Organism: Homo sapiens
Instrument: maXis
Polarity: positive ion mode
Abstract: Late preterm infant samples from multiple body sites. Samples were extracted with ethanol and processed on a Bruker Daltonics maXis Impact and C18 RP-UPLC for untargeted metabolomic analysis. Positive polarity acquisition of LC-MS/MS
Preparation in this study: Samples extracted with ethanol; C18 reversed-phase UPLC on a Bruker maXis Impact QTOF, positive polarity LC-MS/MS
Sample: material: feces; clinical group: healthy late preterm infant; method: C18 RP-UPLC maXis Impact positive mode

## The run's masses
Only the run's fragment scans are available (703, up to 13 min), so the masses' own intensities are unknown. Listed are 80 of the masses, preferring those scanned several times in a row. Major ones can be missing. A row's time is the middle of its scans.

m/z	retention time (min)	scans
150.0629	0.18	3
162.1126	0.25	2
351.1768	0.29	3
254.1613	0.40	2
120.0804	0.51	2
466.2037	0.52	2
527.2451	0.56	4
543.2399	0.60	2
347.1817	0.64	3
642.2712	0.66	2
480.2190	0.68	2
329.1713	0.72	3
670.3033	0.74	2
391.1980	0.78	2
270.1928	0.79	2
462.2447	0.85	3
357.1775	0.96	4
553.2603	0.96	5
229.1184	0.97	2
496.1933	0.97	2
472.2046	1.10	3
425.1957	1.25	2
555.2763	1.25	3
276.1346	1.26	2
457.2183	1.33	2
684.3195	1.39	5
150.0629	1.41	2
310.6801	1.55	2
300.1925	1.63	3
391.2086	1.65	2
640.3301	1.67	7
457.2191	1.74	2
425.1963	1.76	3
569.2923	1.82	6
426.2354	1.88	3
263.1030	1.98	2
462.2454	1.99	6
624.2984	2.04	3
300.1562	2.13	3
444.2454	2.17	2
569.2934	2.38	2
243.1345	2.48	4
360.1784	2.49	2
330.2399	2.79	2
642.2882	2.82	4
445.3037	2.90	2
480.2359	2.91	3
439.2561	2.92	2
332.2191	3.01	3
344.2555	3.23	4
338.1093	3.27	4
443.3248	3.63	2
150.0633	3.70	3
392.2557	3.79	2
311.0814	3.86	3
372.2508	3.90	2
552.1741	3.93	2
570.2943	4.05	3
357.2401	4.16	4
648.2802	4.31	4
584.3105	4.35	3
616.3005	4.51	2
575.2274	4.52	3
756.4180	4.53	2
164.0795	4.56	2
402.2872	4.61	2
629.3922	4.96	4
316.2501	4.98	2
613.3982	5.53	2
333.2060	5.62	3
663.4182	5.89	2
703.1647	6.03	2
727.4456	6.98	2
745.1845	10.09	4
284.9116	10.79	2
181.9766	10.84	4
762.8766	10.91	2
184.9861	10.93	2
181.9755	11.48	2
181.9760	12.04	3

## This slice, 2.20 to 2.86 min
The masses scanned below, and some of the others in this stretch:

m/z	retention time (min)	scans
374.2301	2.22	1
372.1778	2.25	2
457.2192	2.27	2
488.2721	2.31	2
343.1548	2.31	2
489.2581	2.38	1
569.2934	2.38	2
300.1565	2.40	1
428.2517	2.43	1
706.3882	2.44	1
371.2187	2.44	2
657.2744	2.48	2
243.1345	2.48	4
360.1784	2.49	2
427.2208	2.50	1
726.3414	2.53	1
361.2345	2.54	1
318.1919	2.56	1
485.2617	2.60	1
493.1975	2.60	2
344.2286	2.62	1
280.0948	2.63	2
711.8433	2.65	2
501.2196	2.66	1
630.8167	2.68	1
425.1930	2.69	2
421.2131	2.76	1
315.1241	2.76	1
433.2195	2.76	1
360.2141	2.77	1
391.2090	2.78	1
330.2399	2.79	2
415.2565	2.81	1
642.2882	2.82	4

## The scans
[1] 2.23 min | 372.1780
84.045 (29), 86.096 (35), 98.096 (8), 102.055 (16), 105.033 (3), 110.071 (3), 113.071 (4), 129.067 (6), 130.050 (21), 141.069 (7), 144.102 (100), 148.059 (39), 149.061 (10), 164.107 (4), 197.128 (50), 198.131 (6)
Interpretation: C16H26N3O7+; most likely C16H25N3O7 as [M+H]+. No structure assigned.
Chance of each structure: Glu-Leu-Glu, CC(C)CC(NC(=O)C(N)CCC(=O)O)C(=O)NC(CCC(=O)O)C(=O)O as [M+H-H2O]+ 0.07 | CC(C)CC(NC(=O)C1CCC(=O)N1)C(=O)NC(CCC(=O)O)C(=O)O as [M+H]+ (in silico) 0.07 | other 0.86
Peak formulas, by exact mass: 197.128 C10H17N2O2+ | 164.107 C10H14NO+ | 148.059 C5H10NO4+ | 144.102 C7H14NO2+ | 141.069 C11H9+ | 130.050 C5H8NO3+ | 129.067 C5H9N2O2+ | 113.071 C5H9N2O+ | 102.055 C4H8NO2+ | 98.096 C6H12N+ | 86.096 C5H12N+ | 84.045 C4H6NO+

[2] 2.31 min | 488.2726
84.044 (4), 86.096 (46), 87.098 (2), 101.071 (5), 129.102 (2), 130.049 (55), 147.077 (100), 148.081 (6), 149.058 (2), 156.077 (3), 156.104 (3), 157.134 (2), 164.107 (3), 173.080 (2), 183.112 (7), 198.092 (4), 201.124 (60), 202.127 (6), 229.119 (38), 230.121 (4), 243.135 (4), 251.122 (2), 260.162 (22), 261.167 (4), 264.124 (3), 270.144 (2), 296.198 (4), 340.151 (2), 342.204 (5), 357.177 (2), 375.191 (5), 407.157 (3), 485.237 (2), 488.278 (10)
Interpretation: C21H38N5O8+; most likely C21H37N5O8 as [M+H]+. No structure assigned. Class: Polypeptides.
Peak formulas, by exact mass: 488.278 C21H38N5O8+ precursor | 342.204 C16H28N3O5+ | 296.198 C15H26N3O3+ | 260.162 C11H22N3O4+ | 243.135 C11H19N2O4+ | 229.119 C10H17N2O4+ | 201.124 C9H17N2O3+ | 147.077 C5H11N2O3+ | 130.049 C5H8NO3+ | 101.071 C4H9N2O+ | 86.096 C5H12N+ | 84.044 C4H6NO+

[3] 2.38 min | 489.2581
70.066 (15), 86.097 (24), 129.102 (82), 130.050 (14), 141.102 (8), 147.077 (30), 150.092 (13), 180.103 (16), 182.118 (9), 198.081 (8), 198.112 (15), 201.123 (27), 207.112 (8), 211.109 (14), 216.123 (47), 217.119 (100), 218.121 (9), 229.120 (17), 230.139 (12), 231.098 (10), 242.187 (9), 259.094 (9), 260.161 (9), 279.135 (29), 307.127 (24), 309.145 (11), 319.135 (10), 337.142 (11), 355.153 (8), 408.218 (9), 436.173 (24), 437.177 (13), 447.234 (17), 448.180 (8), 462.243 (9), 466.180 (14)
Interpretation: Fragments with one fitting formula: 86.097 C5H12N+, 70.066 C4H8N+. Commonly read as 86.097 (leucine or isoleucine immonium), though other structures fit. Formula candidates: C21H37N4O9+, score 0.14. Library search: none.

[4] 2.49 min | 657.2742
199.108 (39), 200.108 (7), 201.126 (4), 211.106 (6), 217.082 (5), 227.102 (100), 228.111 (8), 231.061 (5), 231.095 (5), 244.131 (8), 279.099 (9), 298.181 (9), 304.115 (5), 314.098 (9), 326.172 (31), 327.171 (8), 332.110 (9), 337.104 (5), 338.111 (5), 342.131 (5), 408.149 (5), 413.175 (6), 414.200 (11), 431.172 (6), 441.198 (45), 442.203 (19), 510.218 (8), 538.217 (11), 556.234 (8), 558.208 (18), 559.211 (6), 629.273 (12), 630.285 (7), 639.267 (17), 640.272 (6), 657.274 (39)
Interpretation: Precursor loses CO to 629.273. Formula candidates: C26H45N2O17+, score 0.16. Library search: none.

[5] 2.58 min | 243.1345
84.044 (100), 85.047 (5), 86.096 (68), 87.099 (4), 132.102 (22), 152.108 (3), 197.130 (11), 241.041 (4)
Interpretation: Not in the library, but it fragments like Pyroglutamylvaline (CC(C)C(NC(=O)C1CCC(=O)N1)C(=O)O) offset by +14.0157 = +CH2. 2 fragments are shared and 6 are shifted. Formula C11H18N2O4, [M+H]+. Likely change: one more CH2 (methylated form or homolog). Treat the relationship as a lead only.
Peak formulas, by exact mass: 197.130 C10H17N2O2+ loss of CH2O2 | 152.108 C9H14NO+ loss of C2H5NO3 | 132.102 C6H14NO2+ | 86.096 C5H12N+ | 84.044 C4H6NO+

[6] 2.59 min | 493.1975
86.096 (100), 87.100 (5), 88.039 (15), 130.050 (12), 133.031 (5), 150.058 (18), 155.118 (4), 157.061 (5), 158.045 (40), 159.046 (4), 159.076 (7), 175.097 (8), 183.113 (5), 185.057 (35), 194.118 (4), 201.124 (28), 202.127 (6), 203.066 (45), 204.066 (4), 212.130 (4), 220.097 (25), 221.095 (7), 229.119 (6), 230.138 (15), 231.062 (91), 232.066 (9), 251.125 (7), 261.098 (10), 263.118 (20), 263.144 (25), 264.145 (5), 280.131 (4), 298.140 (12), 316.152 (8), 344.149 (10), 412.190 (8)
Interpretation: C19H33N4O9S+; most likely C19H32N4O9S as [M+H]+. No structure assigned.
Chance of each structure for C19H32N4O9S [M+H]+: CSCCC(NC(=O)C(CC(C)C)NC(=O)C(CC(=O)O)NC(=O)C(N)CC(=O)O)C(=O)O (in silico) 0.07 | CCC(C)C(NC(=O)C(CC(=O)O)NC(=O)C(N)CC(=O)O)C(=O)NC(CCSC)C(=O)O (in silico) 0.05 | other 0.88
Peak formulas, by exact mass: 251.125 C9H19N2O6+ | 230.138 C11H20NO4+ | 229.119 C10H17N2O4+ | 220.097 C12H14NO3+ | 212.130 C11H18NO3+ | 204.066 C11H10NO3+ | 201.124 C9H17N2O3+ | 194.118 C11H16NO2+ | 185.057 C7H9N2O4+ | 183.113 C9H15N2O2+ | 159.076 C6H11N2O3+ | 158.045 C6H8NO4+ | 157.061 C6H9N2O3+ | 155.118 C8H15N2O+ | 150.058 C5H12NO2S+ | 133.031 C5H9O2S+ | 130.050 C5H8NO3+ | 88.039 C3H6NO2+ | 86.096 C5H12N+

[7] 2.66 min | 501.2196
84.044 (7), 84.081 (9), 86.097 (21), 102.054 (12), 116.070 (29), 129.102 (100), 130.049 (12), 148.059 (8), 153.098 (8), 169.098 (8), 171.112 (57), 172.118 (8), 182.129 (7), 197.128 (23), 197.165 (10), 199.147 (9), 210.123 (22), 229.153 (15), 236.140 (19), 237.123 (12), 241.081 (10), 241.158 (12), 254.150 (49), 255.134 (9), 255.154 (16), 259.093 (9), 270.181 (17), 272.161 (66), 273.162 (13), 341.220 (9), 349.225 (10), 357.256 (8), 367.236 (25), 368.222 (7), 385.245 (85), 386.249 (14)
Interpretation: Fragments with one fitting formula: 116.070 C5H10NO2+, 102.054 C4H8NO2+, 86.097 C5H12N+, 84.081 C5H10N+. Commonly read as 86.097 (leucine or isoleucine immonium), though other structures fit. Formula: undetermined. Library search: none.

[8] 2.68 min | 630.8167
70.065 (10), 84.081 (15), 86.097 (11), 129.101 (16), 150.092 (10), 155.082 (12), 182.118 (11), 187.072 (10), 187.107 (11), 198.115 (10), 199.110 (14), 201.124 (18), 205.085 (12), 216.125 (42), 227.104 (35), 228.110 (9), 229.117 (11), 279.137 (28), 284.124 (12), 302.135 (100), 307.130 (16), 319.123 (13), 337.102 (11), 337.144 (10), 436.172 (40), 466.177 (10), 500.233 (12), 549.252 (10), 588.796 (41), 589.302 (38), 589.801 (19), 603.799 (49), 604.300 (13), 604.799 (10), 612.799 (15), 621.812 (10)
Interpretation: Fragments with one fitting formula: 86.097 C5H12N+, 84.081 C5H10N+, 70.065 C4H8N+. Formula: undetermined. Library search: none.

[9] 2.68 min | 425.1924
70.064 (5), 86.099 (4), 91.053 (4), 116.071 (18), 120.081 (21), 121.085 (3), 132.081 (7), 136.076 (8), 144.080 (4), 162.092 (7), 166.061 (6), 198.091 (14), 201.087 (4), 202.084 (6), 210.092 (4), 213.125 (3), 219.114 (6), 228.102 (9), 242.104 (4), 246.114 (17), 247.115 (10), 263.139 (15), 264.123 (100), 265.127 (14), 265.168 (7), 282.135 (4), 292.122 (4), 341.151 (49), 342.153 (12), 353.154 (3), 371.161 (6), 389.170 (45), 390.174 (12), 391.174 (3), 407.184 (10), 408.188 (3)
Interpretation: C20H29N2O8+; most likely C20H28N2O8 as [M+H]+. No structure assigned. Class: Carboxylic acids and derivatives.
Chance of each structure for C20H28N2O8 [M+H]+: O=C(CNC(Cc1ccccc1)C(=O)N1CCCC1C(=O)O)C(O)C(O)C(O)CO (in silico) 0.19 | O=C(O)C1CCCN1C(=O)C(Cc1ccccc1)NCC1(O)OC(CO)C(O)C1O (in silico) 0.04 | other 0.77
Peak formulas, by exact mass: 407.184 C20H27N2O7+ loss of H2O | 389.170 C20H25N2O6+ loss of 2 H2O | 371.161 C20H23N2O5+ loss of 3 H2O | 341.151 C19H21N2O4+ | 264.123 C14H18NO4+ | 263.139 C14H19N2O3+ | 247.115 C18H15O+ | 246.114 C14H16NO3+ | 242.104 C11H16NO5+ | 228.102 C14H14NO2+ | 219.114 C12H15N2O2+ | 210.092 C14H12NO+ | 198.091 C13H12NO+ | 162.092 C10H12NO+ | 136.076 C8H10NO+ | 132.081 C9H10N+ | 120.081 C8H10N+ | 116.071 C5H10NO2+ | 70.064 C4H8N+

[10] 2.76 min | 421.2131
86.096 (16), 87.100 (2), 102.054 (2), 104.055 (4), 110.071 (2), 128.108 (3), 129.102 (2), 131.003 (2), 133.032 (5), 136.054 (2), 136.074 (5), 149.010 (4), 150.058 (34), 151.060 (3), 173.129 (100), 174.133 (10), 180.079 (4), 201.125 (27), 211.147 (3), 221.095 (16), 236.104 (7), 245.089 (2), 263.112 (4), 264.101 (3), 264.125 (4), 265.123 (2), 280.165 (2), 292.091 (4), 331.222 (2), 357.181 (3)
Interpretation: C17H33N4O6S+; most likely C17H32N4O6S as [M+H]+. No structure assigned.
Peak formulas, by exact mass: 263.112 C15H19O2S+ | 236.104 C8H18N3O3S+ | 201.125 C9H17N2O3+ | 173.129 C8H17N2O2+ | 150.058 C5H12NO2S+ | 133.032 C5H9O2S+ | 86.096 C5H12N+

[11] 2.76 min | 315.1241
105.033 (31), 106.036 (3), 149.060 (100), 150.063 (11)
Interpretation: [M+H]+ of C18H18O5; probably Diethylene glycol dibenzoate, O=C(OCCOCCOC(=O)c1ccccc1)c1ccccc1 or a near isomer.
Chance of each structure for C18H18O5 [M+H]+: Diethylene glycol dibenzoate, O=C(OCCOCCOC(=O)c1ccccc1)c1ccccc1 0.42 | other 0.58
Peak formulas, by exact mass: 149.060 C9H9O2+ | 105.033 C7H5O+

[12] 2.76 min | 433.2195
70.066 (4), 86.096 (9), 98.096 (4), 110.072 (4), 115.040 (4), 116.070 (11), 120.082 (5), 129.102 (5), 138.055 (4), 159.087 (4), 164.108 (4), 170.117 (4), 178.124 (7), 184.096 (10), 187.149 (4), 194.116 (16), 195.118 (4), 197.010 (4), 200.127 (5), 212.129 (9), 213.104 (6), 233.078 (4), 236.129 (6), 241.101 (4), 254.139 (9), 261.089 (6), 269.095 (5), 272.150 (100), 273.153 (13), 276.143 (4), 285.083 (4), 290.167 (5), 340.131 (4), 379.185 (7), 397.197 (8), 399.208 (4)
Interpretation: Fragments with one fitting formula: 116.070 C5H10NO2+, 86.096 C5H12N+. Formula: undetermined. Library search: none.

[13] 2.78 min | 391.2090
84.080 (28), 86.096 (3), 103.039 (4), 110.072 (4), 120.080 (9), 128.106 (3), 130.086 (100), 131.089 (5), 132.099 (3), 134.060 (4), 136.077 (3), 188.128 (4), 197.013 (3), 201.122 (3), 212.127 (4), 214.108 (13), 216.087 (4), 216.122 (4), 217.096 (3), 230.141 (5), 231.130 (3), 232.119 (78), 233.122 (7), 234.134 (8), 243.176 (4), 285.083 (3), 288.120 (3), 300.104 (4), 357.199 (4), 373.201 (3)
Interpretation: Formula candidates: C17H31N2O8+, score 0.69. Top candidate: [M+H]+ of C17H30N2O8. Under C17H31N2O8+: assigned ions: 234.134 C10H20NO5+, 232.119 C10H18NO5+, 230.141 C11H20NO4+, 214.108 C10H16NO4+, 212.127 C11H18NO3+, 130.086 C6H12NO2+, 120.080 C8H10N+, 84.080 C5H10N+. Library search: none.

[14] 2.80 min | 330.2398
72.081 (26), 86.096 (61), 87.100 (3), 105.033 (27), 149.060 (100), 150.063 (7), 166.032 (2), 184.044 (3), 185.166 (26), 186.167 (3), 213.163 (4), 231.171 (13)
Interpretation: Fragments with one fitting formula: 86.096 C5H12N+, 72.081 C4H10N+. Commonly read as 86.096 (leucine or isoleucine immonium), though other structures fit. Formula: undetermined. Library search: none.

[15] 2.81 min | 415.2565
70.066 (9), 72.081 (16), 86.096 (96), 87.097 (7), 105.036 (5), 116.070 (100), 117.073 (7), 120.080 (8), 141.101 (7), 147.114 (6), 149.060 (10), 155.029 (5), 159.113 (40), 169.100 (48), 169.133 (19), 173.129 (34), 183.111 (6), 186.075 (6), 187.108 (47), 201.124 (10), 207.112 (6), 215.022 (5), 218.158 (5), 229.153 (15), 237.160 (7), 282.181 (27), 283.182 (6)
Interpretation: C19H35N4O6+; most likely C19H34N4O6 as [M+H]+. No structure assigned.
Chance of each structure for C19H34N4O6 [M+H]+: CC(C)CC(NC(=O)C(CO)NC(=O)C(N)C(C)C)C(=O)N1CCCC1C(=O)O (in silico) 0.05 | CCC(C)C(NC(=O)C(CO)NC(=O)C(N)C(C)C)C(=O)N1CCCC1C(=O)O (in silico) 0.05 | other 0.90
Peak formulas, by exact mass: 282.181 C14H24N3O3+ | 237.160 C13H21N2O2+ | 229.153 C11H21N2O3+ | 207.112 C11H15N2O2+ | 201.124 C9H17N2O3+ | 187.108 C8H15N2O3+ | 183.111 C4H15N4O4+ | 173.129 C8H17N2O2+ | 169.133 C9H17N2O+ | 159.113 C7H15N2O2+ | 155.029 C2H7N2O6+ | 149.060 C9H9O2+ | 147.114 C6H15N2O2+ | 120.080 C8H10N+ | 116.070 C5H10NO2+ | 86.096 C5H12N+ | 72.081 C4H10N+ | 70.066 C4H8N+

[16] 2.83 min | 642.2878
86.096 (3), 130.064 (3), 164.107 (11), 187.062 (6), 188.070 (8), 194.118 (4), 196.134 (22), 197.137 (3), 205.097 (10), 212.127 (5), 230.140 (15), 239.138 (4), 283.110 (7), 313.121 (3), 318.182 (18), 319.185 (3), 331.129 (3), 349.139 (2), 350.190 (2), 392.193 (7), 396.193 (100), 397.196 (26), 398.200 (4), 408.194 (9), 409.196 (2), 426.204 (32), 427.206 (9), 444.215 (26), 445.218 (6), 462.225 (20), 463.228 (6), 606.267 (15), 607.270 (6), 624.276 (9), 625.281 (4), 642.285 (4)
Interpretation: Best ion formula, uncertain: C29H44N3O13+.
Peak formulas, by exact mass: 642.285 C29H44N3O13+ precursor | 624.276 C29H42N3O12+ loss of H2O | 606.267 C29H40N3O11+ loss of 2 H2O | 462.225 C23H32N3O7+ | 408.194 C16H30N3O9+ | 392.193 C17H30NO9+ | 318.182 C17H24N3O3+ | 239.138 C12H19N2O3+ | 230.140 C11H20NO4+ | 212.127 C11H18NO3+ | 205.097 C11H13N2O2+ | 196.134 C11H18NO2+ | 194.118 C11H16NO2+ | 188.070 C11H10NO2+ | 164.107 C10H14NO+

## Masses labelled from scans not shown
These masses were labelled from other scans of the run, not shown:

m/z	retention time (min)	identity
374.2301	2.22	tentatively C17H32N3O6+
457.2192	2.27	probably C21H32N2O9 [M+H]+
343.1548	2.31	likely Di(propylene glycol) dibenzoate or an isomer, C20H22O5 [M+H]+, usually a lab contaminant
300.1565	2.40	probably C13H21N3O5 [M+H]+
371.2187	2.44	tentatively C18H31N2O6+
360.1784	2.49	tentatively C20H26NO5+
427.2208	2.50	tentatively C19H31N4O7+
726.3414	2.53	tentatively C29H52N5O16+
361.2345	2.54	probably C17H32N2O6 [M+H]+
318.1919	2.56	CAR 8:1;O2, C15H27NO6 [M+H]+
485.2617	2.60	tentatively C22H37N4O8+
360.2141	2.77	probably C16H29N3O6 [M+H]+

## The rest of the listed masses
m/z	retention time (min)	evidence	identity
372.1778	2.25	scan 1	probably C16H25N3O7 [M+H]+
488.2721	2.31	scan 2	probably C21H37N5O8 [M+H]+
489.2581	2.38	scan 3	unlabelled
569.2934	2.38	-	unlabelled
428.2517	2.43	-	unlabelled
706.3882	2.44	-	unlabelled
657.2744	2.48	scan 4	unlabelled
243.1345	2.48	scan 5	probably C11H18N2O4 [M+H]+
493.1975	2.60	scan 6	probably C19H32N4O9S [M+H]+
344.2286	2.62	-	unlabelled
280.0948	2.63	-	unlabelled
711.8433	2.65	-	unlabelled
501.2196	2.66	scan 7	unlabelled
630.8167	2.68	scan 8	unlabelled
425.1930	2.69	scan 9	probably C20H28N2O8 [M+H]+
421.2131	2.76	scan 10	probably C17H32N4O6S [M+H]+
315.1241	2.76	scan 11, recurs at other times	likely Diethylene glycol dibenzoate or an isomer, C18H18O5 [M+H]+, usually a lab contaminant (perhaps background, or a peak's tail)
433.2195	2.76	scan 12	unlabelled
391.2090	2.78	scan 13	unlabelled
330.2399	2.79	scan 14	unlabelled
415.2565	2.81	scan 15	probably C19H34N4O6 [M+H]+
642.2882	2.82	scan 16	tentatively C29H44N3O13+